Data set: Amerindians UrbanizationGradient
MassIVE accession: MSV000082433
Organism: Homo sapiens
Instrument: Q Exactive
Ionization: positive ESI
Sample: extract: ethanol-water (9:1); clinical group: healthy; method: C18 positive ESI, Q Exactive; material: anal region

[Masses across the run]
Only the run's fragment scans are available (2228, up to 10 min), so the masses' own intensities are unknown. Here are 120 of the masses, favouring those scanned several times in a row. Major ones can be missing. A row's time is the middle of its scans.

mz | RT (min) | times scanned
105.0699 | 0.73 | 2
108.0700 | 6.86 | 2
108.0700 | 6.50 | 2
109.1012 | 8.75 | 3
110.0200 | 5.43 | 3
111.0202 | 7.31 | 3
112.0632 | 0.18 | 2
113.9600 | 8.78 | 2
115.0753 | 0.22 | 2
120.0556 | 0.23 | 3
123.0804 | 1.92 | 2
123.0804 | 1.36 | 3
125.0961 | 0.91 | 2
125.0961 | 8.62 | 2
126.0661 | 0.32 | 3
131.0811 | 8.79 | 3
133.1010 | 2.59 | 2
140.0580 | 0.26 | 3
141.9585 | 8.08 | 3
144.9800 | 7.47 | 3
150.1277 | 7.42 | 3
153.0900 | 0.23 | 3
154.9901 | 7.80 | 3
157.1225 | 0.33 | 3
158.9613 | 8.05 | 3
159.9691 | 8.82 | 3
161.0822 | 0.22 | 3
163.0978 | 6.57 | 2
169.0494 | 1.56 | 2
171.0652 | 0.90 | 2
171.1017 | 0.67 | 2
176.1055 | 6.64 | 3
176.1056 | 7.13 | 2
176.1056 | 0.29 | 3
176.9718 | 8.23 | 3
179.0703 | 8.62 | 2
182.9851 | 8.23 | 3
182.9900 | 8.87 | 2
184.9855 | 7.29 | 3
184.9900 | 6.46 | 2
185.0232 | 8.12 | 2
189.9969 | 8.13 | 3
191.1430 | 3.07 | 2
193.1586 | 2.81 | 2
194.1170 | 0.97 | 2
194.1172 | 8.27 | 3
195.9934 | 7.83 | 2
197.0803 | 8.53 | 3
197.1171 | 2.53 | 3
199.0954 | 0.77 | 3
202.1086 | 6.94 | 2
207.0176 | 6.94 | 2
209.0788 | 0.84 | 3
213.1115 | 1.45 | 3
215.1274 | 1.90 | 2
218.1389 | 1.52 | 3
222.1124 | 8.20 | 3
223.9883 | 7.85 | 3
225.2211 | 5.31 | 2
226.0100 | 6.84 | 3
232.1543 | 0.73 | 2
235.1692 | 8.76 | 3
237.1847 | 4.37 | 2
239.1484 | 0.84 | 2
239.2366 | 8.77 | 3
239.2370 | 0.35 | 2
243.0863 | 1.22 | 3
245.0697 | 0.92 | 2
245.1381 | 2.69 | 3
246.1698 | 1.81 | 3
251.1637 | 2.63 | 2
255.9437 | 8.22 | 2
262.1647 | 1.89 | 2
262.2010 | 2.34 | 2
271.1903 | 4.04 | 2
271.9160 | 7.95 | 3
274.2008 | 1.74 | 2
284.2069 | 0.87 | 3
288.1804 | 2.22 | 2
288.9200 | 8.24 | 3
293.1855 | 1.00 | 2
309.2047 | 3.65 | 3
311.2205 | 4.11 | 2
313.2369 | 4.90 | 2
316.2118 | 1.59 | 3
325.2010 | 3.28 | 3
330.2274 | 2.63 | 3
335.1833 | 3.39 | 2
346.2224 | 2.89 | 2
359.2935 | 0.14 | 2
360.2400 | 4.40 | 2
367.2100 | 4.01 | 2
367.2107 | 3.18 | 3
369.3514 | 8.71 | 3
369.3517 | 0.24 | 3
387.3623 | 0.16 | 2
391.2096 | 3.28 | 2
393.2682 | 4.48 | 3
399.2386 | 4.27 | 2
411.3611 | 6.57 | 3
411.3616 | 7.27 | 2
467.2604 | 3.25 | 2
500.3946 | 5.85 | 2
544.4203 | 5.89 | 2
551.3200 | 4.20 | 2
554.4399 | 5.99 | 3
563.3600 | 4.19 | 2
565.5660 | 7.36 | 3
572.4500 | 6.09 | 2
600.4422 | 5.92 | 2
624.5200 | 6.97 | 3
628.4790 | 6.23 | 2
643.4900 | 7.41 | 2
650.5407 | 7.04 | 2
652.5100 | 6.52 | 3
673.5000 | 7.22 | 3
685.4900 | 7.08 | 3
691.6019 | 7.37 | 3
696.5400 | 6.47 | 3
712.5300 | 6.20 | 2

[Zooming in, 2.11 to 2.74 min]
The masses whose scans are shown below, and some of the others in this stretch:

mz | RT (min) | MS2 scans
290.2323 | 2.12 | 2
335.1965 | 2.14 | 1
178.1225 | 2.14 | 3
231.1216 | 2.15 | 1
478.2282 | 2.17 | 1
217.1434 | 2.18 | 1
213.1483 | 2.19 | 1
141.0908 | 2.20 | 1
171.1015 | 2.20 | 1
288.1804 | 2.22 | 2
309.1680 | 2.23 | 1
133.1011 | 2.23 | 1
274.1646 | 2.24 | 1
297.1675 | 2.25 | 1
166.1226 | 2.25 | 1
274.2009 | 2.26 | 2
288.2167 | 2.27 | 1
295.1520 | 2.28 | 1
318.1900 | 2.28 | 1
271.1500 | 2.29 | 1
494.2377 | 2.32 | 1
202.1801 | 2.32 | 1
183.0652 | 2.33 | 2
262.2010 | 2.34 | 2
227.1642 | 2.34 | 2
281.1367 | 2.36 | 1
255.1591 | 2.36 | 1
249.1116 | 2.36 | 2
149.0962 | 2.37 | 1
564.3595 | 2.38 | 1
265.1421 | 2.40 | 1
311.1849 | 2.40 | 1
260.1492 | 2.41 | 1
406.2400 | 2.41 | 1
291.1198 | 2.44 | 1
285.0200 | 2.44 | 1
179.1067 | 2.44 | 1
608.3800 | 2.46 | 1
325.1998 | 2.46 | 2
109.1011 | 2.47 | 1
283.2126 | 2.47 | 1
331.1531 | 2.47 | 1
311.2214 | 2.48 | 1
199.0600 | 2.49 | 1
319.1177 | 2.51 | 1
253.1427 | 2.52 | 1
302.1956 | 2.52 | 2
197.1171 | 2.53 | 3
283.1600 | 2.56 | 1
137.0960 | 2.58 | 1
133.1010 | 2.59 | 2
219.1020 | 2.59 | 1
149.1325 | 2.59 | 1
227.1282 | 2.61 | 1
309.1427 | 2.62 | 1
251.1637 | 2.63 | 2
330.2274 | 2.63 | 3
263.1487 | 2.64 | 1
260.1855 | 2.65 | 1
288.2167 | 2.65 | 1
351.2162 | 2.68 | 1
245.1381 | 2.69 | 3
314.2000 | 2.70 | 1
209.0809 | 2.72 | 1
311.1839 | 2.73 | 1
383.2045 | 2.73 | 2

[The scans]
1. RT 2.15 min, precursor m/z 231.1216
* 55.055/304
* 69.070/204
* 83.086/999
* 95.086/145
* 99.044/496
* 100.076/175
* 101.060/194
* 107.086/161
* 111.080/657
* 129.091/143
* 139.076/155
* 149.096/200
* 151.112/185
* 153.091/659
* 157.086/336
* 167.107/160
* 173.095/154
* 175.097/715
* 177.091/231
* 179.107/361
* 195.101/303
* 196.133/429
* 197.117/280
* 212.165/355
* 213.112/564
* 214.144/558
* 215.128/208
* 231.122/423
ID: Mass differences fit H2O to 213.112, 2 H2O to 195.101, 3 H2O to 177.091, CH2O2 + H2O to 167.107. Small ions: 157.086 C8H13O3+, 151.112 C10H15O+, 129.091 C7H13O2+, 107.086 C8H11+, 101.060 C5H9O2+, 100.076 C5H10NO+, 99.044 C5H7O2+, 95.086 C7H11+, 83.086 C6H11+, 69.070 C5H9+, 55.055 C4H7+.

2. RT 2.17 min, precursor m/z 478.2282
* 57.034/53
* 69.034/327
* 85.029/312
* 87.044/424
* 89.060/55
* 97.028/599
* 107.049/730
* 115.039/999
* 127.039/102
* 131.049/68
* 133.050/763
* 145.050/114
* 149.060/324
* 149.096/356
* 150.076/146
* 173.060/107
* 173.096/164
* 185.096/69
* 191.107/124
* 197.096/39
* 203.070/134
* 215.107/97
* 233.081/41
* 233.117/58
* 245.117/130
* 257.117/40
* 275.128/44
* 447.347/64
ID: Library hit: O(CC1OC(OC(C)CCc2ccc(O)cc2)C(O)C(O)C1O)C1OCC(O)(CO)C1O; C21H32O11; [M+NH4]+. Isomers are not excluded. Compound class: Lipids and lipid-like molecules / Fatty Acyls.
Assigned peaks:
- 57.034 C3H5O+
- 69.034 C4H5O+
- 85.029 C4H5O2+
- 87.044 C4H7O2+
- 97.028 C5H5O2+
- 107.049 C7H7O+
- 115.039 C5H7O3+
- 127.039 C6H7O3+
- 131.049 C9H7O+
- 133.050 C5H9O4+
- 145.050 C6H9O4+
- 149.060 C9H9O2+
- 149.096 C10H13O+
- 150.076 C5H12NO4+
- 173.060 C11H9O2+
- 173.096 C12H13O+
- 185.096 C13H13O+
- 191.107 C12H15O2+
- 197.096 C14H13O+
- 203.070 C12H11O3+
- 215.107 C14H15O2+
- 233.081 C13H13O4+
- 233.117 C14H17O3+
- 245.117 C15H17O3+

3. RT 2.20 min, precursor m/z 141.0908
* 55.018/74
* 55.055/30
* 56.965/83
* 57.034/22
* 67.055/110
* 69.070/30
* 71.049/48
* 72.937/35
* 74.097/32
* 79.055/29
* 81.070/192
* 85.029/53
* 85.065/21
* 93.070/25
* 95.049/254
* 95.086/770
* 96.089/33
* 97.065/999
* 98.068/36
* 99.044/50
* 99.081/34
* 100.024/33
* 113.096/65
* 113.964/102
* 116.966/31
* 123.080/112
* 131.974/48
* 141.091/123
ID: The ion is C8H13O2+.
Assigned peaks:
- 55.018 C3H3O+ loss of C5H10O
- 67.055 C5H7+ loss of C3H6O2
- 71.049 C4H7O+ loss of C4H6O
- 81.070 C6H9+ loss of C2H4O2
- 85.029 C4H5O2+ loss of C4H8
- 95.049 C6H7O+ loss of C2H6O
- 95.086 C7H11+ loss of CH2O2
- 97.065 C6H9O+ loss of C2H4O
- 99.044 C5H7O2+ loss of C3H6
- 113.096 C7H13O+ loss of CO
- 141.091 C8H13O2+ (precursor)

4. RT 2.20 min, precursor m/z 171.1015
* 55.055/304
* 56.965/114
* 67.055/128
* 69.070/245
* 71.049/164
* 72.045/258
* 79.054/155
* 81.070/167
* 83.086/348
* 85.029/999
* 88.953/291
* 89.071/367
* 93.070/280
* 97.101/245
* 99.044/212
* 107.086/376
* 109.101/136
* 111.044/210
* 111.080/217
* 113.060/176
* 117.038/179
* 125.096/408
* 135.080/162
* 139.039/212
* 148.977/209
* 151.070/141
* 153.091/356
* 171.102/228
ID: The ion is C9H15O3+.
Assigned peaks:
- 55.055 C4H7+
- 67.055 C5H7+
- 69.070 C5H9+
- 71.049 C4H7O+
- 79.054 C6H7+ loss of C3H8O3
- 81.070 C6H9+ loss of C3H6O3
- 83.086 C6H11+ loss of C3H4O3
- 85.029 C4H5O2+ loss of C5H10O
- 93.070 C7H9+ loss of C2H6O3
- 97.101 C7H13+ loss of C2H2O3
- 99.044 C5H7O2+ loss of C4H8O
- 107.086 C8H11+ loss of CH2O2 + H2O
- 109.101 C8H13+ loss of CH2O3
- 111.044 C6H7O2+ loss of C3H8O
- 111.080 C7H11O+ loss of C2H4O2
- 113.060 C6H9O2+ loss of C3H6O
- 135.080 C9H11O+ loss of 2 H2O
- 153.091 C9H13O2+ loss of H2O
- 171.102 C9H15O3+ (precursor)

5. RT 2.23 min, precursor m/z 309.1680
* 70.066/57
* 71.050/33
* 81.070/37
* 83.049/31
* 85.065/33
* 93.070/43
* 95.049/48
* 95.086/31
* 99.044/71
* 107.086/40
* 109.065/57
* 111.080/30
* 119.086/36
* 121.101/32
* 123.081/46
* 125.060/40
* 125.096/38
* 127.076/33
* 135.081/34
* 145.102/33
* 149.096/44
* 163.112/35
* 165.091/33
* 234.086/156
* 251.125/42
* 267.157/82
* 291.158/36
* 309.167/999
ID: Mass differences fit H2O to 291.158. Small ions: 163.112 C11H15O+, 145.102 C11H13+, 127.076 C7H11O2+, 119.086 C9H11+, 107.086 C8H11+, 99.044 C5H7O2+, 95.086 C7H11+, 95.049 C6H7O+, 93.070 C7H9+, 85.065 C5H9O+, 83.049 C5H7O+, 81.070 C6H9+, 71.050 C4H7O+, 70.066 C4H8N+. Possible markers: 70.066 (proline immonium).

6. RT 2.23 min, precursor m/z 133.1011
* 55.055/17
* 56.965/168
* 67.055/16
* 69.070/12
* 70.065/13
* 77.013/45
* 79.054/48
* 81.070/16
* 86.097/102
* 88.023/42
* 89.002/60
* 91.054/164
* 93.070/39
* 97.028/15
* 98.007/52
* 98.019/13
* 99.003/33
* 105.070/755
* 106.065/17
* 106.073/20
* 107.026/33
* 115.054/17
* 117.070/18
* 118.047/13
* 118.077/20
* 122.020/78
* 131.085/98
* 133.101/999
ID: Mass differences fit C2H4 to 105.070, C3H6 to 91.054. Small ions: 131.085 C10H11+, 105.070 C8H9+, 93.070 C7H9+, 91.054 C7H7+, 79.054 C6H7+. Possible markers: 91.054 (benzyl or tropylium).

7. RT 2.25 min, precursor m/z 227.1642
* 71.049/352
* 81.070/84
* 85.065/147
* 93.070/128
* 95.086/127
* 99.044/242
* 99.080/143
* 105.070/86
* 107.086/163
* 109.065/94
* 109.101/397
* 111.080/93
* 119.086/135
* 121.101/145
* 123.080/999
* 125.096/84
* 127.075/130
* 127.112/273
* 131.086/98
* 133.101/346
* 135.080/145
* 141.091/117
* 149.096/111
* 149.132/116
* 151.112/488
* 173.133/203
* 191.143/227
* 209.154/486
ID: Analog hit: 7-methylidene-10-oxo-4-propan-2-ylundec-5-enoic acid | C=C(C=CC(CCC(=O)O)C(C)C)CCC(C)=O | [M+H]+ | delta -26.0157 | -C2H2. 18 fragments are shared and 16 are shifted. That gives C13H22O3 ([M+H]+). The link is tentative.
Assigned peaks:
- 71.049 C4H7O+
- 81.070 C6H9+
- 85.065 C5H9O+
- 93.070 C7H9+
- 95.086 C7H11+
- 99.044 C5H7O2+
- 105.070 C8H9+
- 107.086 C8H11+
- 109.065 C7H9O+
- 109.101 C8H13+
- 111.080 C7H11O+
- 119.086 C9H11+
- 127.075 C7H11O2+
- 127.112 C8H15O+
- 131.086 C10H11+
- 141.091 C8H13O2+ loss of C5H10O
- 149.096 C10H13O+
- 149.132 C11H17+ loss of C2H6O3
- 151.112 C10H15O+ loss of C3H8O2
- 173.133 C13H17+ loss of 3 H2O
- 191.143 C13H19O+ loss of 2 H2O
- 209.154 C13H21O2+ loss of H2O

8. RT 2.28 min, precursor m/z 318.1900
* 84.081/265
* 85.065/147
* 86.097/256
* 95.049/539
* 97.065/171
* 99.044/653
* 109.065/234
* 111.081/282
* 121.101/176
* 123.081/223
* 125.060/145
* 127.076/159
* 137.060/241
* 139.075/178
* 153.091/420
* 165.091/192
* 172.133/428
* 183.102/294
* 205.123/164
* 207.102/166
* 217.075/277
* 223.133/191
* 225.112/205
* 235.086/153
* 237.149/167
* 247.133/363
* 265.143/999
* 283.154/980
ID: The ion is C15H28NO6+.
Assigned peaks:
- 85.065 C5H9O+
- 95.049 C6H7O+
- 97.065 C6H9O+
- 99.044 C5H7O2+
- 109.065 C7H9O+
- 111.081 C7H11O+
- 125.060 C7H9O2+
- 127.076 C7H11O2+
- 137.060 C8H9O2+
- 139.075 C8H11O2+
- 153.091 C9H13O2+
- 165.091 C10H13O2+
- 172.133 C9H18NO2+
- 183.102 C10H15O3+
- 205.123 C13H17O2+
- 207.102 C12H15O3+
- 223.133 C13H19O3+
- 225.112 C12H17O4+
- 237.149 C14H21O3+
- 247.133 C15H19O3+
- 265.143 C15H21O4+ loss of 2 H2O + NH3
- 283.154 C15H23O5+ loss of H2O + NH3

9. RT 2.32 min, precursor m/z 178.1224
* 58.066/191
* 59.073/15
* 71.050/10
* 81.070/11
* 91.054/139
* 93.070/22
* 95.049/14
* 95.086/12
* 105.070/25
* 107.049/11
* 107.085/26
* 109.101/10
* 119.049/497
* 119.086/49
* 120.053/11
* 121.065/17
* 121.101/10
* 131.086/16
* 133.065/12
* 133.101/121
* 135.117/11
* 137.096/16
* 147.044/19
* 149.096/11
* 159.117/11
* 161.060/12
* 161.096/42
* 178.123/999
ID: The ion is C11H16NO+.
Candidates for C11H16NO [M]+, with the chance of each:
- (2-formylphenyl)methyl-trimethylazanium, C[N+](C)(C)Cc1ccccc1C=O (0.16)
- trimethyl(phenacyl)azanium, C[N+](C)(C)CC(=O)c1ccccc1 (0.09)
- (3-formylphenyl)methyl-trimethylazanium, C[N+](C)(C)Cc1cccc(C=O)c1 (0.06)
- other (0.69)
Assigned peaks:
- 58.066 C3H8N+
- 91.054 C7H7+ loss of C4H9NO
- 93.070 C7H9+ loss of C4H7NO
- 105.070 C8H9+ loss of C3H7NO
- 107.085 C8H11+ loss of C3H5NO
- 119.049 C8H7O+ loss of C3H9N
- 119.086 C9H11+ loss of C2H5NO
- 161.096 C11H13O+ loss of NH3
- 178.123 C11H16NO+ (precursor)

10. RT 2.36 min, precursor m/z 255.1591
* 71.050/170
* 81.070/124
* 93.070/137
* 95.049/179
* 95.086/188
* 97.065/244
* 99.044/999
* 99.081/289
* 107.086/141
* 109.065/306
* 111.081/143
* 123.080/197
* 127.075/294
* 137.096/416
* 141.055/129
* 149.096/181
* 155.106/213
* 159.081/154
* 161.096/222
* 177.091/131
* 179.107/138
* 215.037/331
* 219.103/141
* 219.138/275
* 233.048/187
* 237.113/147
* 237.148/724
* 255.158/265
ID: The ion is C14H23O4+.
Assigned peaks:
- 71.050 C4H7O+
- 81.070 C6H9+
- 93.070 C7H9+
- 95.049 C6H7O+
- 95.086 C7H11+
- 97.065 C6H9O+
- 99.044 C5H7O2+
- 99.081 C6H11O+
- 107.086 C8H11+
- 109.065 C7H9O+
- 111.081 C7H11O+
- 127.075 C7H11O2+
- 137.096 C9H13O+
- 141.055 C7H9O3+
- 149.096 C10H13O+
- 155.106 C9H15O2+
- 159.081 C11H11O+
- 161.096 C11H13O+
- 177.091 C11H13O2+
- 179.107 C11H15O2+ loss of C3H8O2
- 219.138 C14H19O2+ loss of 2 H2O
- 237.148 C14H21O3+ loss of H2O
- 255.158 C14H23O4+ (precursor)

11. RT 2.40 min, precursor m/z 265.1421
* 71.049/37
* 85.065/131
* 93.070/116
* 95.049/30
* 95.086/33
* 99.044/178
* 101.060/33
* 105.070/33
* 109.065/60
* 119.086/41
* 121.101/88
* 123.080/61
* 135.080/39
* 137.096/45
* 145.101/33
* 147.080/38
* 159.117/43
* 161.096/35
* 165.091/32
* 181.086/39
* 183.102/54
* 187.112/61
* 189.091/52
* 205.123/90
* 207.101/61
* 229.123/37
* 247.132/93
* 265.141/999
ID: Mass differences fit H2O to 247.132, C6H10O4 to 119.086. Candidate ion formulas, none certain: C15H21O4+ 0.90. If C15H21O4+: assigned product ions: 247.132 C15H19O3+, 229.123 C15H17O2+, 207.101 C12H15O3+, 205.123 C13H17O2+, 189.091 C12H13O2+, 187.112 C13H15O+, 183.102 C10H15O3+, 181.086 C10H13O3+, 165.091 C10H13O2+, 161.096 C11H13O+, 159.117 C12H15+, 147.080 C10H11O+, 145.101 C11H13+, 137.096 C9H13O+, 135.080 C9H11O+, 119.086 C9H11+, 109.065 C7H9O+, 105.070 C8H9+, 101.060 C5H9O2+, 99.044 C5H7O2+, 95.086 C7H11+, 95.049 C6H7O+, 93.070 C7H9+, 85.065 C5H9O+, 71.049 C4H7O+. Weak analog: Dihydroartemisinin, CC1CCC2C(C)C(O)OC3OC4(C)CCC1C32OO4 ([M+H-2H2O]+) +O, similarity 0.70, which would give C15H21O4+.

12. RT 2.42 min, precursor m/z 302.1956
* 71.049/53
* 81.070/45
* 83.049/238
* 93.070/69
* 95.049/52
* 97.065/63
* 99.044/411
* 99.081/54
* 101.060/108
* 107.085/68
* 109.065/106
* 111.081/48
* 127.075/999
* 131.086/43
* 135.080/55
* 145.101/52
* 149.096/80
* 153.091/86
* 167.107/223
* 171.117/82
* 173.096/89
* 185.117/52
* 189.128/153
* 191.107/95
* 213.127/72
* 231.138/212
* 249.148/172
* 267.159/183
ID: C15H28NO5+; most likely C15H24O5 as [M+NH4]+. No structure assigned.
Candidates for C15H24O5 [M+NH4]+, with the chance of each:
- 14-hydroxypentadecane-2,5,8,11-tetrone, CC(=O)CCC(=O)CCC(=O)CCC(=O)CCC(C)O (0.15)
- other (0.85)
Assigned peaks:
- 71.049 C4H7O+
- 81.070 C6H9+
- 83.049 C5H7O+
- 93.070 C7H9+
- 95.049 C6H7O+
- 97.065 C6H9O+
- 99.044 C5H7O2+
- 99.081 C6H11O+
- 101.060 C5H9O2+
- 107.085 C8H11+
- 109.065 C7H9O+
- 111.081 C7H11O+
- 127.075 C7H11O2+
- 131.086 C10H11+
- 135.080 C9H11O+
- 145.101 C11H13+
- 149.096 C10H13O+
- 153.091 C9H13O2+
- 167.107 C10H15O2+
- 171.117 C13H15+
- 173.096 C12H13O+
- 185.117 C10H17O3+
- 189.128 C13H17O+
- 191.107 C12H15O2+
- 213.127 C15H17O+
- 231.138 C15H19O2+
- 249.148 C15H21O3+ loss of 2 H2O + NH3
- 267.159 C15H23O4+ loss of H2O + NH3

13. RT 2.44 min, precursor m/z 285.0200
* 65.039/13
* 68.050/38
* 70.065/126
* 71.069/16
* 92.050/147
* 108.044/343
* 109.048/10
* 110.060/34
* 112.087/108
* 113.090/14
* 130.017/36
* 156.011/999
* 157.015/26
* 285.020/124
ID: Putatively Sulfachloropyridazine (C10H9ClN4O2S, [M+H]+): Nc1ccc(S(=O)(=O)Nc2ccc(Cl)nn2)cc1 Alternative with the same formula: Sulfaclozine (Nc1ccc(S(=O)(=O)Nc2cncc(Cl)n2)cc1). Compound class: Benzenoids / Benzene and substituted derivatives.
Assigned peaks:
- 65.039 C5H5+
- 68.050 C4H6N+
- 92.050 C6H6N+
- 108.044 C6H6NO+
- 110.060 C6H8NO+
- 130.017 C4H5ClN3+
- 156.011 C6H6NO2S+
- 285.020 C10H10ClN4O2S+ (precursor)

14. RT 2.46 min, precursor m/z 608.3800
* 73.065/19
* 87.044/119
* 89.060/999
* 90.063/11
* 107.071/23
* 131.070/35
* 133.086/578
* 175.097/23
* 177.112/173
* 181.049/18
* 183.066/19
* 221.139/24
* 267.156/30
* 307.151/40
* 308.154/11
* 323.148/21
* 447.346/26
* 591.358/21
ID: Small ions: 89.060 C4H9O2+, 87.044 C4H7O2+. Possible markers: 89.060 (polyethylene glycol unit).

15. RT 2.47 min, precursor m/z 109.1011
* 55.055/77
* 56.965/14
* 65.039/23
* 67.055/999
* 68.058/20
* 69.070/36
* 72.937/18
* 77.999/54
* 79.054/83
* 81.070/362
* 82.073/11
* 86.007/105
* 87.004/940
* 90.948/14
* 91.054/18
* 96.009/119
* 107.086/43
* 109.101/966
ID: The ion is C8H13+.
Assigned peaks:
- 55.055 C4H7+ loss of C4H6
- 67.055 C5H7+ loss of C3H6
- 79.054 C6H7+ loss of C2H6
- 81.070 C6H9+ loss of C2H4
- 109.101 C8H13+ (precursor)

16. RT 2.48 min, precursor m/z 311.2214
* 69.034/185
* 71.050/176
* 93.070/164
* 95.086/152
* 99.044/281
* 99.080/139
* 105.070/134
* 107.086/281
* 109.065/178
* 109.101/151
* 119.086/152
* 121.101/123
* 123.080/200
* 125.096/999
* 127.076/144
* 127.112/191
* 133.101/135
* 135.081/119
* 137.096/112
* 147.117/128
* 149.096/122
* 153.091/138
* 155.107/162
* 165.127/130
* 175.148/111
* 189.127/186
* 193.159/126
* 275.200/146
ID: The ion is C18H31O4+.
Assigned peaks:
- 69.034 C4H5O+
- 71.050 C4H7O+
- 93.070 C7H9+
- 95.086 C7H11+
- 99.044 C5H7O2+
- 99.080 C6H11O+
- 105.070 C8H9+
- 107.086 C8H11+
- 109.065 C7H9O+
- 109.101 C8H13+
- 119.086 C9H11+
- 127.076 C7H11O2+
- 127.112 C8H15O+
- 135.081 C9H11O+
- 137.096 C9H13O+
- 147.117 C11H15+
- 149.096 C10H13O+
- 153.091 C9H13O2+
- 155.107 C9H15O2+
- 165.127 C11H17O+
- 175.148 C13H19+
- 193.159 C13H21O+
- 275.200 C18H27O2+ loss of 2 H2O

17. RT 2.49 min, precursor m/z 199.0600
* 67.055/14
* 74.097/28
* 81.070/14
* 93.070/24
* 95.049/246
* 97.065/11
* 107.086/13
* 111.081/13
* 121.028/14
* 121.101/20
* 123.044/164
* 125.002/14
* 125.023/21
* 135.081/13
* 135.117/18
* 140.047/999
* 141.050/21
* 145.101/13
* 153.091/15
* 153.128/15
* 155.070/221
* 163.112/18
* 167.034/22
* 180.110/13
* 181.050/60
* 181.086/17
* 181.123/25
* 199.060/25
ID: Level 2: Syringic acid | C9H10O5 | [M+H]+ | COc1cc(C(=O)O)cc(OC)c1O. (Benzenoids / Benzene and substituted derivatives).
Assigned peaks:
- 67.055 C5H7+
- 95.049 C6H7O+
- 121.028 C7H5O2+ loss of C2H6O3
- 123.044 C7H7O2+ loss of C2H4O3
- 125.023 C6H5O3+ loss of C3H6O2
- 140.047 C7H8O3+•
- 155.070 C8H11O3+ loss of CO2
- 167.034 C8H7O4+ loss of CH4O
- 181.050 C9H9O4+ loss of H2O
- 199.060 C9H11O5+ (precursor)

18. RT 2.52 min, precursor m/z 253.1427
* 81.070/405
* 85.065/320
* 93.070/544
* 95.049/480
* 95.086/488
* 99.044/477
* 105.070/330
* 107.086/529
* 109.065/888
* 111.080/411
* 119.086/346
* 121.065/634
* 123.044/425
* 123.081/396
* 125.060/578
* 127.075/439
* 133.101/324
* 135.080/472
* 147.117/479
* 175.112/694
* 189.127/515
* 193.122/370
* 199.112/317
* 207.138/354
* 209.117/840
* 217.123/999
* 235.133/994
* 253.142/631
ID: The ion is C14H21O4+. A better scan would help confirm this.
Assigned peaks:
- 81.070 C6H9+
- 85.065 C5H9O+
- 93.070 C7H9+
- 95.049 C6H7O+
- 95.086 C7H11+
- 99.044 C5H7O2+
- 105.070 C8H9+
- 107.086 C8H11+
- 109.065 C7H9O+
- 111.080 C7H11O+
- 119.086 C9H11+
- 121.065 C8H9O+
- 123.044 C7H7O2+
- 125.060 C7H9O2+
- 127.075 C7H11O2+
- 135.080 C9H11O+
- 147.117 C11H15+
- 175.112 C12H15O+ loss of C2H6O3
- 189.127 C13H17O+ loss of CH2O2 + H2O
- 193.122 C12H17O2+ loss of C2H4O2
- 199.112 C14H15O+ loss of 3 H2O
- 207.138 C13H19O2+ loss of CH2O2
- 209.117 C12H17O3+ loss of C2H4O
- 217.123 C14H17O2+ loss of 2 H2O
- 235.133 C14H19O3+ loss of H2O
- 253.142 C14H21O4+ (precursor)

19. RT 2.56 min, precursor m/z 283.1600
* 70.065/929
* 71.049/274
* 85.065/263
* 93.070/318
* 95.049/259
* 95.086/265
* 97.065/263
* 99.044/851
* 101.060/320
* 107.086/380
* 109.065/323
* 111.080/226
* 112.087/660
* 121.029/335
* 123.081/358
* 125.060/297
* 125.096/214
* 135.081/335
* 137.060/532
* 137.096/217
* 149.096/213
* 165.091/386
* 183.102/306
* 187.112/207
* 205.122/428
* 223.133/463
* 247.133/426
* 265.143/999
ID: Small ions: 112.087 C5H10N3+, 71.049 C4H7O+, 70.065 C4H8N+. Possible markers: 70.065 (proline immonium).

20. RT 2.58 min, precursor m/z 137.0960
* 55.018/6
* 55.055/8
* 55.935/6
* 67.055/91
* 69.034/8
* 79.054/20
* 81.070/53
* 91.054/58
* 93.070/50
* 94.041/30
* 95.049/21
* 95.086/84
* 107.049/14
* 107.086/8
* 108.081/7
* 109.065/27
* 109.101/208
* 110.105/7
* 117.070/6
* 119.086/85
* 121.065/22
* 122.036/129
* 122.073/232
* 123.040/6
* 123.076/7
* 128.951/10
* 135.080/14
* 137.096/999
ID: C9H13O+; most likely C9H12O as [M+H]+. No structure assigned.
Candidates for C9H12O [M+H]+, with the chance of each:
- 2,4,4-trimethylcyclohexa-2,5-dien-1-one, CC1=CC(C)(C)C=CC1=O (0.07)
- 2,3,6-Trimethylphenol, Cc1ccc(C)c(O)c1C (0.07)
- 2,3,5-trimethylphenol, Cc1cc(C)c(C)c(O)c1 (0.07)
- 2,3,4-trimethylcyclohexa-2,5-dien-1-one, CC1=C(C)C(C)C=CC1=O (0.06)
- 3,4,5-trimethylphenol, Cc1cc(O)cc(C)c1C (0.06)
- other (0.67)
Assigned peaks:
- 67.055 C5H7+ loss of C4H6O
- 79.054 C6H7+ loss of C3H6O
- 81.070 C6H9+ loss of C3H4O
- 91.054 C7H7+ loss of C2H6O
- 93.070 C7H9+ loss of C2H4O
- 94.041 C6H6O+•
- 95.049 C6H7O+ loss of C3H6
- 95.086 C7H11+ loss of C2H2O
- 107.049 C7H7O+ loss of C2H6
- 109.065 C7H9O+ loss of C2H4
- 109.101 C8H13+ loss of CO
- 119.086 C9H11+ loss of H2O
- 121.065 C8H9O+ loss of CH4
- 122.073 C8H10O+•
- 137.096 C9H13O+ (precursor)

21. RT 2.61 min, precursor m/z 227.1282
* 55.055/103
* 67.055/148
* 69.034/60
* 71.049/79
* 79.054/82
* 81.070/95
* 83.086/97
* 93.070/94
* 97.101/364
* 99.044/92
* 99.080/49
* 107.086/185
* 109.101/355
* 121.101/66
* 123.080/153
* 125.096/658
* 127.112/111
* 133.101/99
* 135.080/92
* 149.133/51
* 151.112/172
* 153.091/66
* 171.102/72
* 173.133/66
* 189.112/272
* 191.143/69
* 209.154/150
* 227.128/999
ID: C12H19O4+; most likely C12H18O4 as [M+H]+. No structure assigned.
Assigned peaks:
- 55.055 C4H7+
- 67.055 C5H7+
- 69.034 C4H5O+
- 71.049 C4H7O+
- 79.054 C6H7+
- 81.070 C6H9+
- 83.086 C6H11+
- 93.070 C7H9+
- 97.101 C7H13+
- 99.044 C5H7O2+
- 99.080 C6H11O+
- 107.086 C8H11+
- 109.101 C8H13+
- 127.112 C8H15O+
- 135.080 C9H11O+ loss of C3H8O3
- 149.133 C11H17+ loss of CH2O4
- 151.112 C10H15O+ loss of C2H4O3
- 153.091 C9H13O2+ loss of C3H6O2
- 171.102 C9H15O3+ loss of C3H4O
- 189.112 C9H17O4+ loss of C3H2
- 227.128 C12H19O4+ (precursor)

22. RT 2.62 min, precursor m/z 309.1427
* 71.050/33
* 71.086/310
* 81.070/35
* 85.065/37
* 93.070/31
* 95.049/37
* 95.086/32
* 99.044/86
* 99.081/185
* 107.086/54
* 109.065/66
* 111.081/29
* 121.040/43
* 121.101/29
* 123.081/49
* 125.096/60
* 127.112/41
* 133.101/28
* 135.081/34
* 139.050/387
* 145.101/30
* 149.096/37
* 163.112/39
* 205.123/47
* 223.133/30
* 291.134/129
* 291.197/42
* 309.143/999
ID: Mass differences fit H2O to 291.134. Candidate ion formulas, none certain: C15H21N2O5+ 0.76. Top candidate: [M+H]+ of C15H20N2O5. If C15H21N2O5+: assigned ions: 291.134 C15H19N2O4+, 223.133 C13H19O3+, 205.123 C13H17O2+, 163.112 C11H15O+, 149.096 C10H13O+, 145.101 C11H13+, 139.050 C6H7N2O2+, 135.081 C9H11O+, 127.112 C8H15O+, 121.040 C6H5N2O+, 111.081 C7H11O+, 109.065 C7H9O+, 107.086 C8H11+, 99.081 C6H11O+, 99.044 C5H7O2+, 95.086 C7H11+, 95.049 C6H7O+, 93.070 C7H9+, 85.065 C5H9O+, 81.070 C6H9+, 71.086 C5H11+, 71.050 C4H7O+.

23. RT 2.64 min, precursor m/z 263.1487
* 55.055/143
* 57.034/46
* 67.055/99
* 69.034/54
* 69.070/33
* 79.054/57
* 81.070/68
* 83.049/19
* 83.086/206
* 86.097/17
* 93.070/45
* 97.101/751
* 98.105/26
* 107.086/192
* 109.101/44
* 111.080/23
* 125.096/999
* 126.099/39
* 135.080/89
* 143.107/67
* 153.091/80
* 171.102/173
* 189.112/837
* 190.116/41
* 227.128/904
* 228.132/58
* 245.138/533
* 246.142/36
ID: [M+H]+ of C12H22O6. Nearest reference: MG 9:1;O2; the fit is partial. (monoacylglycerol).
Assigned peaks:
- 55.055 C4H7+
- 57.034 C3H5O+
- 67.055 C5H7+
- 69.034 C4H5O+
- 69.070 C5H9+
- 79.054 C6H7+
- 81.070 C6H9+
- 83.049 C5H7O+
- 83.086 C6H11+
- 93.070 C7H9+
- 97.101 C7H13+
- 107.086 C8H11+
- 109.101 C8H13+
- 111.080 C7H11O+
- 135.080 C9H11O+
- 143.107 C8H15O2+
- 153.091 C9H13O2+
- 171.102 C9H15O3+ loss of C3H8O3
- 189.112 C9H17O4+ loss of C3H6O2
- 227.128 C12H19O4+ loss of 2 H2O
- 245.138 C12H21O5+ loss of H2O

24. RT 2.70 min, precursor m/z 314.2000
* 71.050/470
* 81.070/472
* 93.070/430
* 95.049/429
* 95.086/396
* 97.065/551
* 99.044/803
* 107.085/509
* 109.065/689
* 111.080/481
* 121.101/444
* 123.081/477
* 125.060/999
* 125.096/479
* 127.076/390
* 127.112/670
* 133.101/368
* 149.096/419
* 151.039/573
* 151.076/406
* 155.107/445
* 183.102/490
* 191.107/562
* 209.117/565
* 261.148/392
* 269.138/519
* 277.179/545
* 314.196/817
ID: Small ions: 149.096 C10H13O+, 109.065 C7H9O+, 107.085 C8H11+, 99.044 C5H7O2+, 95.086 C7H11+, 95.049 C6H7O+, 93.070 C7H9+, 81.070 C6H9+, 71.050 C4H7O+.

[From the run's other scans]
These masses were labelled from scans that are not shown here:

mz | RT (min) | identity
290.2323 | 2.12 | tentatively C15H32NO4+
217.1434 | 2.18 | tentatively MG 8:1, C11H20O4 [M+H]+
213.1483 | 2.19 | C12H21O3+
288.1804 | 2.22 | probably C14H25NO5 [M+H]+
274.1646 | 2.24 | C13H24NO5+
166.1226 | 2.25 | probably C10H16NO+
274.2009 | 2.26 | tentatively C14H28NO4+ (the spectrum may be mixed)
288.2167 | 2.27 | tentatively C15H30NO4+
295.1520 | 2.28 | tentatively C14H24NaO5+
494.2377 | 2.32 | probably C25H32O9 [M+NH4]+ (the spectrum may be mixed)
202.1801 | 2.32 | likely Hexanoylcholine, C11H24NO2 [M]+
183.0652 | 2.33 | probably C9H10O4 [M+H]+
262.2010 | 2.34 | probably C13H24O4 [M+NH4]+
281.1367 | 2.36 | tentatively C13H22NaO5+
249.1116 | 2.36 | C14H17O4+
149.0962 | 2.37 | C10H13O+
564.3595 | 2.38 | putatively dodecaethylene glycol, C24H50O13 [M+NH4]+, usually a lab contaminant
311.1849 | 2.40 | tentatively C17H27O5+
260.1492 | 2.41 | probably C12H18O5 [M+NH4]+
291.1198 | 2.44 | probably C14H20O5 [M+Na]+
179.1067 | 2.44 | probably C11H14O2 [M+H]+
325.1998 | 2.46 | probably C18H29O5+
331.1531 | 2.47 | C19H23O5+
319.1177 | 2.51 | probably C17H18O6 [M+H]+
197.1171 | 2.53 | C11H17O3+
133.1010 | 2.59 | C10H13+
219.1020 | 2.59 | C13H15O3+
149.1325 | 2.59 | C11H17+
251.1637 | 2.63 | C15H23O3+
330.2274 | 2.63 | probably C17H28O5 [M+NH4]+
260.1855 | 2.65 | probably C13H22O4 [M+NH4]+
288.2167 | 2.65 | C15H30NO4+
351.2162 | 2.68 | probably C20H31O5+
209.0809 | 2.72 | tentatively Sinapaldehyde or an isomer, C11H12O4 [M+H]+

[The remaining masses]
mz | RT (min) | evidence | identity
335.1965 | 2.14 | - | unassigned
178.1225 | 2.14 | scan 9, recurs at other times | C11H16NO+ (perhaps background, or a peak's tail)
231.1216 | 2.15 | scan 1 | unassigned
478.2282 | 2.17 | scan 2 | putatively CC(CCc1ccc(O)cc1)OC1OC(COC2OCC(O)(CO)C2O)C(O)C(O)C1O or an isomer, C21H32O11 [M+NH4]+
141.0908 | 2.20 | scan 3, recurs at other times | C8H13O2+ (perhaps background, or a peak's tail)
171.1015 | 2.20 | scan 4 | C9H15O3+
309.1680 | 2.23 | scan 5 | unassigned
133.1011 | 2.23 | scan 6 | unassigned
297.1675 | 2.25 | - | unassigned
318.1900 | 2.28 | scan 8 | C15H28NO6+
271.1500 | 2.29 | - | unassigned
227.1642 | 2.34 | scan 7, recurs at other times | probably C13H22O3 [M+H]+ (perhaps background, or a peak's tail)
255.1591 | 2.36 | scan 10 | C14H23O4+
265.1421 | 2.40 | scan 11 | unassigned
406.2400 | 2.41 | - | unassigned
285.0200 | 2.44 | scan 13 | putatively Sulfachloropyridazine or an isomer, C10H9ClN4O2S [M+H]+, often an added standard
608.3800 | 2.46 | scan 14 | unassigned
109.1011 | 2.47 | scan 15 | C8H13+
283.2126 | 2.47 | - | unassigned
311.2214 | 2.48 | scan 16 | C18H31O4+
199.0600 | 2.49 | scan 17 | putatively Syringic acid, C9H10O5 [M+H]+
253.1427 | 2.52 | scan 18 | probably C14H21O4+
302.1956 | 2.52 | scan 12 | probably C15H24O5 [M+NH4]+
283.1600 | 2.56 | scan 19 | unassigned
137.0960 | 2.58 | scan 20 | probably C9H12O [M+H]+
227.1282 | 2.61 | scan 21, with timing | probably [M+H-2H2O]+ of the molecule that gives 263.1487 (tentatively MG 9:1;O2 or an isomer)
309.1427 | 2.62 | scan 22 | unassigned
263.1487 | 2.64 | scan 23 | tentatively MG 9:1;O2 or an isomer, C12H22O6 [M+H]+
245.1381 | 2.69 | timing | probably [M+H-H2O]+ of the molecule that gives 263.1487 (tentatively MG 9:1;O2 or an isomer)
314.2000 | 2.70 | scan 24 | unassigned
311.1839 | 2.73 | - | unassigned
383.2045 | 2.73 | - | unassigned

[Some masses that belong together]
- At 2.64 min, 3 masses probably come from one molecule, tentatively MG 9:1;O2 or an isomer (C12H22O6): 263.1487 [M+H]+, 245.1381 [M+H-H2O]+ and 227.1282 [M+H-2H2O]+.